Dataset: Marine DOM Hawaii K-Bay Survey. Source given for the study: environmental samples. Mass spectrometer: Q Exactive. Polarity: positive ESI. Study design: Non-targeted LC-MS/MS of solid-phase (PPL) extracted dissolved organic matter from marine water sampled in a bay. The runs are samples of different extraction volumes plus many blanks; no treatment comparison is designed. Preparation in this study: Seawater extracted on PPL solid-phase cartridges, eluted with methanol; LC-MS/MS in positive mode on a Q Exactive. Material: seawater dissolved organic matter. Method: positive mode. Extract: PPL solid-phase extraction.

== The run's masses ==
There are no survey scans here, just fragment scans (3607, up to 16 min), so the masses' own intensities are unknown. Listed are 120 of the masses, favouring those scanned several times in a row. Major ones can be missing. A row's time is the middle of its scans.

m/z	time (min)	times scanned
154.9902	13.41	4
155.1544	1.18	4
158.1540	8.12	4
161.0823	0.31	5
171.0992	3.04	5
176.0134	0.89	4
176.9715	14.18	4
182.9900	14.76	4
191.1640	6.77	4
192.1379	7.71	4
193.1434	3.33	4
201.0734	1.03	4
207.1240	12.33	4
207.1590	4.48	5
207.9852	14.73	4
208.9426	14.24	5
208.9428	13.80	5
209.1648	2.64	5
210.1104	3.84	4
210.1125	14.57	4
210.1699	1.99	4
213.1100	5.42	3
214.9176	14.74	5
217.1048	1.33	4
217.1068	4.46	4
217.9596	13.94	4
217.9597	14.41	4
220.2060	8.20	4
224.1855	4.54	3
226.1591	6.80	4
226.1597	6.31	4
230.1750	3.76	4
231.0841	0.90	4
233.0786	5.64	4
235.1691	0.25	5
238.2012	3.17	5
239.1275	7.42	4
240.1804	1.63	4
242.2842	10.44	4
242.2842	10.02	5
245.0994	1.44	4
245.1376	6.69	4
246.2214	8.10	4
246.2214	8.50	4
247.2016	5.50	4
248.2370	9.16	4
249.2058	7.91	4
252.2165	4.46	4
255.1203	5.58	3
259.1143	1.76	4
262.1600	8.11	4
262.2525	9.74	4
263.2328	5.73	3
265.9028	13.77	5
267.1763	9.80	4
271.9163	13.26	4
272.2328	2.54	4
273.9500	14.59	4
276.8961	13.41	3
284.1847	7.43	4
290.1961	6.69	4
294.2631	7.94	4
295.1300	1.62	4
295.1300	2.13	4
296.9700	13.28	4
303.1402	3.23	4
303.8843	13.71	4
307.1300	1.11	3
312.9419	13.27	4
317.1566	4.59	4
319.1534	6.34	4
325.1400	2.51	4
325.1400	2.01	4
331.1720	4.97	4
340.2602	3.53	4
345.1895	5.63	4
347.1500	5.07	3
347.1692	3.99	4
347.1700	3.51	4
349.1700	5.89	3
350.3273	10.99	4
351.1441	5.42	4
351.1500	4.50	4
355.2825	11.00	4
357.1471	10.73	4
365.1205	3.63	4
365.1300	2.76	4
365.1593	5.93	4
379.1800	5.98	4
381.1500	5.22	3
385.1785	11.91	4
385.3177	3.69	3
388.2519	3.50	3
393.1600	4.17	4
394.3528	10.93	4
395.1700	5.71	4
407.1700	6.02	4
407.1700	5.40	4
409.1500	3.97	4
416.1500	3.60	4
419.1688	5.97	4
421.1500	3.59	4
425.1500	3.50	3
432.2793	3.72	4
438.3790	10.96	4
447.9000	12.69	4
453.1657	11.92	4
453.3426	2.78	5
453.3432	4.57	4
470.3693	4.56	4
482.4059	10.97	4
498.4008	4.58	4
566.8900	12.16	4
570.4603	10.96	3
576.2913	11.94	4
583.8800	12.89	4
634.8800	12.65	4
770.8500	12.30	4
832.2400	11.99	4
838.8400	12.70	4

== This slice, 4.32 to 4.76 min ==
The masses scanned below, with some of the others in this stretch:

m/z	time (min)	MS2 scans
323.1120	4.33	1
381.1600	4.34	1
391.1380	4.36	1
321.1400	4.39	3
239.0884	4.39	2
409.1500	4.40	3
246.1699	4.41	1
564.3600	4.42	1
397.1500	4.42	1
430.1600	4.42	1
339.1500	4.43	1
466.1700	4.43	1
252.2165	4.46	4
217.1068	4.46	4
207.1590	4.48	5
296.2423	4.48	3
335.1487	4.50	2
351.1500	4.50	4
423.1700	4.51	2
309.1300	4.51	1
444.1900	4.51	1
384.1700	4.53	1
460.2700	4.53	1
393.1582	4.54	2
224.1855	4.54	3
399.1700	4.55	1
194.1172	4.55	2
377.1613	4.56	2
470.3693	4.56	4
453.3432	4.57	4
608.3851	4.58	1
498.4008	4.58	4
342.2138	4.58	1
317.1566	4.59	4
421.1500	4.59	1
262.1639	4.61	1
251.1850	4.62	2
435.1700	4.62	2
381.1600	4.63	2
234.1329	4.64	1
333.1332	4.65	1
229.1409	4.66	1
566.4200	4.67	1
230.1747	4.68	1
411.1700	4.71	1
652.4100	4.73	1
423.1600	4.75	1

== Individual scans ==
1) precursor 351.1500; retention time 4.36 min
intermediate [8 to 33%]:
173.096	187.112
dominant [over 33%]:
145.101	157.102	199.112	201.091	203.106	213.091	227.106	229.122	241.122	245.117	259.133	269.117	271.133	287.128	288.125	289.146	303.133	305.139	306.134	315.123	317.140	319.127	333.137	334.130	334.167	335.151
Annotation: Likely calcium adduct ion: CaC14H31O5S+.

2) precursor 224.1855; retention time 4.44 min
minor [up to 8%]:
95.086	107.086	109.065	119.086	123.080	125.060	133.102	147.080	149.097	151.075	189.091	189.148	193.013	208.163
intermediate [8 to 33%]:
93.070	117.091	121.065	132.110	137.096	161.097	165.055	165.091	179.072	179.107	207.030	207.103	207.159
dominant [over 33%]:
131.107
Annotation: Likely formula C10H22O4 ([M+NH4]+, ion C10H26NO4+).
Fragment ions: 93.070 C7H9+; 95.086 C7H11+; 107.086 C8H11+; 109.065 C7H9O+; 117.091 C6H13O2+; 119.086 C9H11+; 123.080 C8H11O+; 131.107 C7H15O2+; 189.148 C10H21O3+ loss of H2O + NH3; 207.159 C10H23O4+ loss of NH3

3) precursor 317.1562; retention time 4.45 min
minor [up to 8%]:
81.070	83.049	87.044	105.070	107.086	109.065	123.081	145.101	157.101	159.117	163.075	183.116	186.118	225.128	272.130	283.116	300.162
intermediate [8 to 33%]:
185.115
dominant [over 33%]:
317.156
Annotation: Tentative composition C13H26NaO7+.
Fragment ions: 107.086 C8H11+; 123.081 C8H11O+; 145.101 C11H13+; 157.101 C12H13+; 159.117 C12H15+; 163.075 C10H11O2+; 185.115 C8H18NaO3+; 317.156 C13H26NaO7+ precursor

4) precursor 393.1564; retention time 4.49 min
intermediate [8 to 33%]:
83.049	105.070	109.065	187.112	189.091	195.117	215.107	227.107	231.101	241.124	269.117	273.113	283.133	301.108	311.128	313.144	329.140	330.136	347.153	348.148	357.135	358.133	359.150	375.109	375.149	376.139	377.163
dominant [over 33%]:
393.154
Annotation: Tentative composition C20H25O8+. This scan alone may not settle the call.
Fragment ions: 83.049 C5H7O+; 105.070 C8H9+; 109.065 C7H9O+; 187.112 C13H15O+; 189.091 C12H13O2+; 195.117 C15H15+; 215.107 C14H15O2+; 227.107 C15H15O2+; 231.101 C14H15O3+; 241.124 C16H17O2+; 269.117 C17H17O3+; 273.113 C16H17O4+; 283.133 C18H19O3+; 301.108 C17H17O5+ loss of C3H8O3; 311.128 C19H19O4+; 313.144 C19H21O4+ loss of CH4O4; 329.140 C19H21O5+ loss of CH2O2 + H2O; 357.135 C20H21O6+ loss of 2 H2O; 393.154 C20H25O8+ precursor

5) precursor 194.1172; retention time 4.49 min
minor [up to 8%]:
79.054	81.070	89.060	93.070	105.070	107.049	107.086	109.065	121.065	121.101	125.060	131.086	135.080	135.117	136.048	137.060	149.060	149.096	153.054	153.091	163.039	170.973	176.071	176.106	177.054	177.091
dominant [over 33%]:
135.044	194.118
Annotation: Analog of Dimoxamine (CCC(N)Cc1cc(OC)c(C)cc1OC); mass difference -30.0470, -C2H6. 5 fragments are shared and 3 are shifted. Ion C11H16NO2+, neutral C11H15NO2. The link is tentative.
Fragment ions: 79.054 C6H7+; 105.070 C8H9+ loss of C3H7NO2; 107.049 C7H7O+ loss of C4H9NO; 107.086 C8H11+ loss of C3H5NO2; 135.044 C8H7O2+ loss of C3H9N; 135.080 C9H11O+ loss of C2H5NO; 153.091 C9H13O2+ loss of C2H3N; 177.091 C11H13O2+ loss of NH3; 194.118 C11H16NO2+ precursor

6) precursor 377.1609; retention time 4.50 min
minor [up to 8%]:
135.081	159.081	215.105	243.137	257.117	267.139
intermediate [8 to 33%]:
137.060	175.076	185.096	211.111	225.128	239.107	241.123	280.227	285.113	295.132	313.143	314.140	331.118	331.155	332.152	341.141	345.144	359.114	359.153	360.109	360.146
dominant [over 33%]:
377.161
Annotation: Tentative composition C20H25O7+.
Chance of each structure for C20H24O7 [M+H]+: Ailanthone, C=C1C(O)C2(O)OCC34C(CC5C(C)=CC(=O)C(O)C5(C)C23)OC(=O)CC14, p=0.32; Shinjudilactone, CC1=CC(=O)C(O)C2(C)C1CC1OC(=O)CC3C(C)C4(O)C(=O)OCC13C42, p=0.06; not listed, p=0.62
Fragment ions: 135.081 C9H11O+; 137.060 C8H9O2+; 159.081 C11H11O+; 175.076 C11H11O2+; 185.096 C13H13O+; 211.111 C15H15O+; 225.128 C16H17O+; 239.107 C16H15O2+; 241.123 C16H17O2+; 243.137 C16H19O2+; 257.117 C16H17O3+; 267.139 C18H19O2+; 285.113 C17H17O4+ loss of C3H8O3; 295.132 C19H19O3+; 313.143 C19H21O4+ loss of CH2O2 + H2O; 331.118 C18H19O6+ loss of C2H6O; 331.155 C19H23O5+ loss of CH2O2; 341.141 C20H21O5+ loss of 2 H2O; 377.161 C20H25O7+ precursor

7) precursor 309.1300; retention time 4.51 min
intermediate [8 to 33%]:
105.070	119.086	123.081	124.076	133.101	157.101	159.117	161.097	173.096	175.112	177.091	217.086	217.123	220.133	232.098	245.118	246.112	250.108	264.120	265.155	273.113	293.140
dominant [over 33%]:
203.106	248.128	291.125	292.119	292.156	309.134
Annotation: Tentative composition C16H21O6+.
Fragment ions: 105.070 C8H9+; 119.086 C9H11+; 123.081 C8H11O+; 133.101 C10H13+; 157.101 C12H13+; 159.117 C12H15+; 161.097 C11H13O+; 173.096 C12H13O+; 175.112 C12H15O+; 177.091 C11H13O2+; 203.106 C13H15O2+; 217.086 C13H13O3+ loss of C3H8O3; 217.123 C14H17O2+ loss of C2H4O4; 245.118 C15H17O3+ loss of CH2O2 + H2O; 273.113 C16H17O4+ loss of 2 H2O; 309.134 C16H21O6+ precursor

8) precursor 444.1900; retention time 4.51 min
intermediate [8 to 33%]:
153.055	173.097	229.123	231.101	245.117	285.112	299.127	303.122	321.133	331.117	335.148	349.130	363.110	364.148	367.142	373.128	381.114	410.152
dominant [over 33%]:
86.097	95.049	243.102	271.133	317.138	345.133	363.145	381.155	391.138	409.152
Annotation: Precursor loses H2O + NH3 to 409.152. Low-mass fragments fit 86.097 C5H12N+. Possible markers: 86.097 (leucine or isoleucine immonium).

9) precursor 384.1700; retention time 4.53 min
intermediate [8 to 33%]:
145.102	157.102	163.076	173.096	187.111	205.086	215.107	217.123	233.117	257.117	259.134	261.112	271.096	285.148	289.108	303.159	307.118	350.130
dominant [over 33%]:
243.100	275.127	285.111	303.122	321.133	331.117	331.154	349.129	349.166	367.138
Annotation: Likely calcium adduct ion: CaC18H29N2O3Na+.

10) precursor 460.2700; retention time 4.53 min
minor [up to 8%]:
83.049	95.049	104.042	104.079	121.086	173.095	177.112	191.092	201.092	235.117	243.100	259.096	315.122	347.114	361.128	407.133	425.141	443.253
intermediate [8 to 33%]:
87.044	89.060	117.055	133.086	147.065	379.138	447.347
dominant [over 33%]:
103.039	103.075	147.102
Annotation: Tentative formulas, best first: C26H38NO6+ 0.30. Low-mass fragments fit 117.055 C5H9O3+, 103.039 C4H7O3+, 89.060 C4H9O2+, 87.044 C4H7O2+. Possible markers: 89.060 (polyethylene glycol unit).

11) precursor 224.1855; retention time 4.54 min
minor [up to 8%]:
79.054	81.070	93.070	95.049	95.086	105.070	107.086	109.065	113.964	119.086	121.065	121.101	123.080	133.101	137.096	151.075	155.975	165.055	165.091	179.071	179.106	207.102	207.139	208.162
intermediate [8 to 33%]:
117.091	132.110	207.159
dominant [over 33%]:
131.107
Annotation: Likely formula C10H22O4 ([M+NH4]+, ion C10H26NO4+).
Fragment ions: 93.070 C7H9+; 109.065 C7H9O+; 117.091 C6H13O2+; 131.107 C7H15O2+; 207.159 C10H23O4+ loss of NH3

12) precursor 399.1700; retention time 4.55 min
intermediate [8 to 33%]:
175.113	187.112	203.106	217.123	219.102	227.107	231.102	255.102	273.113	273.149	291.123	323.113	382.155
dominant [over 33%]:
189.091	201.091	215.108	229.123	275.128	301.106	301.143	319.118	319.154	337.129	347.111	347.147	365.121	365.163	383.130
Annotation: No annotation.

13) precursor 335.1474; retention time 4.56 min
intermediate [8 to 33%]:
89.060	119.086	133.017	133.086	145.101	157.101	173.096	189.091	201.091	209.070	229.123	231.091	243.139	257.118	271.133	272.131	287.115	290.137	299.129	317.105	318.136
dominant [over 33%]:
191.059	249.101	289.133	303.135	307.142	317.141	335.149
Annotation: Reads as metal adduct ion.

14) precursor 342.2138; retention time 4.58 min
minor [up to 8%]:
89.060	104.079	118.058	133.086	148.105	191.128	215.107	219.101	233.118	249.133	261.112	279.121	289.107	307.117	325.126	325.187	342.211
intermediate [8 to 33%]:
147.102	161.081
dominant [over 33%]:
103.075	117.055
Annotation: [M+NH4]+ of C14H28O8; best candidate, uncertain: COCCOCCOCCOCCOCCOCC(=O)OC. Likely class: Carboxylic acids and derivatives.
Chance of each structure for C14H28O8 [M+NH4]+: COCCOCCOCCOCCOCCOCC(=O)OC, p=0.62; not listed, p=0.38
Fragment ions: 103.075 C5H11O2+; 117.055 C5H9O3+; 147.102 C7H15O3+; 161.081 C7H13O4+; 342.211 C14H32NO8+ precursor

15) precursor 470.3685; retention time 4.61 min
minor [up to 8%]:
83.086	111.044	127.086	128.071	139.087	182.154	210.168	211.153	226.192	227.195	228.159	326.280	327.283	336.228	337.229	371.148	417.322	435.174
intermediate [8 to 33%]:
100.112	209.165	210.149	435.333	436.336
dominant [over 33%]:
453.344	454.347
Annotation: [M+NH4]+ of C24H44N4O4; best candidate, uncertain: O=C1CCCCC(=O)NCCCCCCNC(=O)CCCCC(=O)NCCCCCCN1.
Chance of each structure for C24H44N4O4 [M+NH4]+: O=C1CCCCC(=O)NCCCCCCNC(=O)CCCCC(=O)NCCCCCCN1, p=0.66; not listed, p=0.34
Fragment ions: 100.112 C6H14N+; 182.154 C11H20NO+; 209.165 C12H21N2O+; 210.149 C12H20NO2+; 226.192 C12H24N3O+; 326.280 C18H36N3O2+; 435.333 C24H43N4O3+ loss of H2O + NH3; 453.344 C24H45N4O4+ loss of NH3

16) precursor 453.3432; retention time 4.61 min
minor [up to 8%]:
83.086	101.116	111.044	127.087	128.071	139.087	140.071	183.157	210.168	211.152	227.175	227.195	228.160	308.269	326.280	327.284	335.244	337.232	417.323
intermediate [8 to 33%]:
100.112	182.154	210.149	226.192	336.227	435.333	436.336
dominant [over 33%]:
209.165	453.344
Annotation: Appears at about the same time as scan 15, and the two masses fit one molecule, C24H44N4O4, as [M+NH4]+ there and [M+H]+ here. So this ion is probably C24H45N4O4+.
Fragment ions: 83.086 C6H11+; 100.112 C6H14N+; 111.044 C6H7O2+; 127.087 C6H11N2O+; 128.071 C6H10NO2+; 139.087 C7H11N2O+; 140.071 C7H10NO2+; 182.154 C11H20NO+; 209.165 C12H21N2O+; 210.149 C12H20NO2+; 226.192 C12H24N3O+; 227.175 C12H23N2O2+; 228.160 C12H22NO3+; 308.269 C18H34N3O+; 326.280 C18H36N3O2+; 335.244 C18H31N4O2+; 336.227 C18H30N3O3+; 417.323 C24H41N4O2+ loss of 2 H2O; 435.333 C24H43N4O3+ loss of H2O; 453.344 C24H45N4O4+ precursor

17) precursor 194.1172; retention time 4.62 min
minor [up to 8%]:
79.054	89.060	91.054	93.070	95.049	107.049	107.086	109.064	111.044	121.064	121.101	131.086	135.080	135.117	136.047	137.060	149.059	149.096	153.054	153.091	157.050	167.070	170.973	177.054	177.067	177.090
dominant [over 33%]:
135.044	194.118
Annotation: Composition C11H16NO2+; not identified further.
Fragment ions: 79.054 C6H7+; 107.049 C7H7O+ loss of C4H9NO; 107.086 C8H11+ loss of C3H5NO2; 109.064 C7H9O+ loss of C4H7NO; 121.101 C9H13+ loss of C2H3NO2; 135.044 C8H7O2+ loss of C3H9N; 135.080 C9H11O+ loss of C2H5NO; 149.096 C10H13O+ loss of CH3NO; 177.090 C11H13O2+ loss of NH3; 194.118 C11H16NO2+ precursor

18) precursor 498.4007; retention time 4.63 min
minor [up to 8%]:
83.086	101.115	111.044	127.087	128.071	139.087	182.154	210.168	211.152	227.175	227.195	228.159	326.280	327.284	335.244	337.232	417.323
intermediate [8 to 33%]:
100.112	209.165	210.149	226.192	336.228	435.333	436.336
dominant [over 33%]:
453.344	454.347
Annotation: Tentative composition C25H56NO8+. The call may need more than this one scan.
Fragment ions: 182.154 C11H20NO+; 210.149 C12H20NO2+; 435.333 C23H47O7+; 453.344 C23H49O8+ loss of C2H7N

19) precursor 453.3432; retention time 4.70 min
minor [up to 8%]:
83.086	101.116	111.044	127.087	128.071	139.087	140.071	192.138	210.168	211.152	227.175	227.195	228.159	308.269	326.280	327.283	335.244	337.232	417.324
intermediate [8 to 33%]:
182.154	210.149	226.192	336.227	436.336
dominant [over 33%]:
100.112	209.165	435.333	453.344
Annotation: Comes out with scan 15, and the two masses fit one molecule, C24H44N4O4, as [M+NH4]+ there and [M+H]+ here. That would make the ion C24H45N4O4+.
Fragment ions: 83.086 C6H11+; 100.112 C6H14N+; 111.044 C6H7O2+; 127.087 C6H11N2O+; 128.071 C6H10NO2+; 139.087 C7H11N2O+; 140.071 C7H10NO2+; 182.154 C11H20NO+; 209.165 C12H21N2O+; 210.149 C12H20NO2+; 226.192 C12H24N3O+; 227.175 C12H23N2O2+; 228.159 C12H22NO3+; 326.280 C18H36N3O2+; 335.244 C18H31N4O2+; 336.227 C18H30N3O3+; 417.324 C24H41N4O2+ loss of 2 H2O; 435.333 C24H43N4O3+ loss of H2O; 453.344 C24H45N4O4+ precursor

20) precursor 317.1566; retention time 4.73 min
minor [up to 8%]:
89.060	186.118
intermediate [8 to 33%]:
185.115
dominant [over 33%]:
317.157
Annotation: Likely formula C13H26O7 ([M+Na]+, ion C13H26NaO7+). This ion alone may not settle the call.
Fragment ions: 89.060 C4H9O2+; 185.115 C8H18NaO3+; 317.157 C13H26NaO7+ precursor

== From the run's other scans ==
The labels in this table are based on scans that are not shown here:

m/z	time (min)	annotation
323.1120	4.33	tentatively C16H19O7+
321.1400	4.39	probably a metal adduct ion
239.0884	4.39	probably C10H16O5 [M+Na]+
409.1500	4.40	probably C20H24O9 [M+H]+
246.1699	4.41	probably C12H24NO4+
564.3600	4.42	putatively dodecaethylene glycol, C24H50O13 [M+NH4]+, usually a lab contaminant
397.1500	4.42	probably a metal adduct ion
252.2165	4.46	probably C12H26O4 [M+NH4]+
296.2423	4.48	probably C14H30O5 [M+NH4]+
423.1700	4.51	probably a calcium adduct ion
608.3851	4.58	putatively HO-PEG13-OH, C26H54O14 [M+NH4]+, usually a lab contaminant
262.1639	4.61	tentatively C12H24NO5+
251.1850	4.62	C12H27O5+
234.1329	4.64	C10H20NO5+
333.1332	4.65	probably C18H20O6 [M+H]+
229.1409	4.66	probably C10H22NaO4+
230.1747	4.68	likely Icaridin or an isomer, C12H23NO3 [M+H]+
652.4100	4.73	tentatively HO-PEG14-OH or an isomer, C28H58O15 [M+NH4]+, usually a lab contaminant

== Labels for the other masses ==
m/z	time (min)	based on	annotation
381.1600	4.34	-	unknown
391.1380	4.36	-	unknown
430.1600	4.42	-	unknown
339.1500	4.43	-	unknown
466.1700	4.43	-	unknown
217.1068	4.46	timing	probably [M+H]+ of the molecule that gives 239.0884 (C10H16O5)
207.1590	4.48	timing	probably [M+H]+ of the molecule that gives 224.1855 (C10H22O4)
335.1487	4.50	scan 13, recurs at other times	probably a metal adduct ion (perhaps background, or a peak's tail)
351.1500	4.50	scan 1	probably a calcium adduct ion
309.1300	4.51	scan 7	tentatively C16H21O6+
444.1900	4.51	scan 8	unknown
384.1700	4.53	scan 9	probably a calcium adduct ion
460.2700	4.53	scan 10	unknown
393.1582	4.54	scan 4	tentatively C20H25O8+
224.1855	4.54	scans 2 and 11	probably C10H22O4 [M+NH4]+
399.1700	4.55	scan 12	unknown
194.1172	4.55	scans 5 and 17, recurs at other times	C11H16NO2+ (perhaps background, or a peak's tail)
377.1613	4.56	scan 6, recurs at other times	tentatively C20H25O7+ (perhaps background, or a peak's tail)
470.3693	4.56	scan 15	tentatively O=C1CCCCC(=O)NCCCCCCNC(=O)CCCCC(=O)NCCCCCCN1, C24H44N4O4 [M+NH4]+, usually a lab contaminant
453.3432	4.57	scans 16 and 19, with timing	probably [M+H]+ of the molecule that gives 470.3693 (tentatively O=C1CCCCC(=O)NCCCCCCNC(=O)CCCCC(=O)NCCCCCCN1), usually a lab contaminant
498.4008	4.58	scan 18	tentatively C25H56NO8+
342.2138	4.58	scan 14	tentatively COCCOCCOCCOCCOCCOCC(=O)OC, C14H28O8 [M+NH4]+, usually a lab contaminant
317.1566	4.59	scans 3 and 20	probably C13H26O7 [M+Na]+
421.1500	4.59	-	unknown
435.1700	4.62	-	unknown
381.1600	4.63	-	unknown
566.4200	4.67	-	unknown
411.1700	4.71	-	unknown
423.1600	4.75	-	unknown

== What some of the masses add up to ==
- At 4.39 min, 2 masses probably come from one molecule, C10H16O5: 239.0884 [M+Na]+ and 217.1068 [M+H]+.
- At 4.54 min, 2 masses probably come from one molecule, C10H22O4: 224.1855 [M+NH4]+ and 207.1590 [M+H]+.
- At 4.56 min, 2 masses probably come from one molecule, tentatively O=C1CCCCC(=O)NCCCCCCNC(=O)CCCCC(=O)NCCCCCCN1 (C24H44N4O4), usually a lab contaminant: 470.3693 [M+NH4]+ and 453.3432 [M+H]+.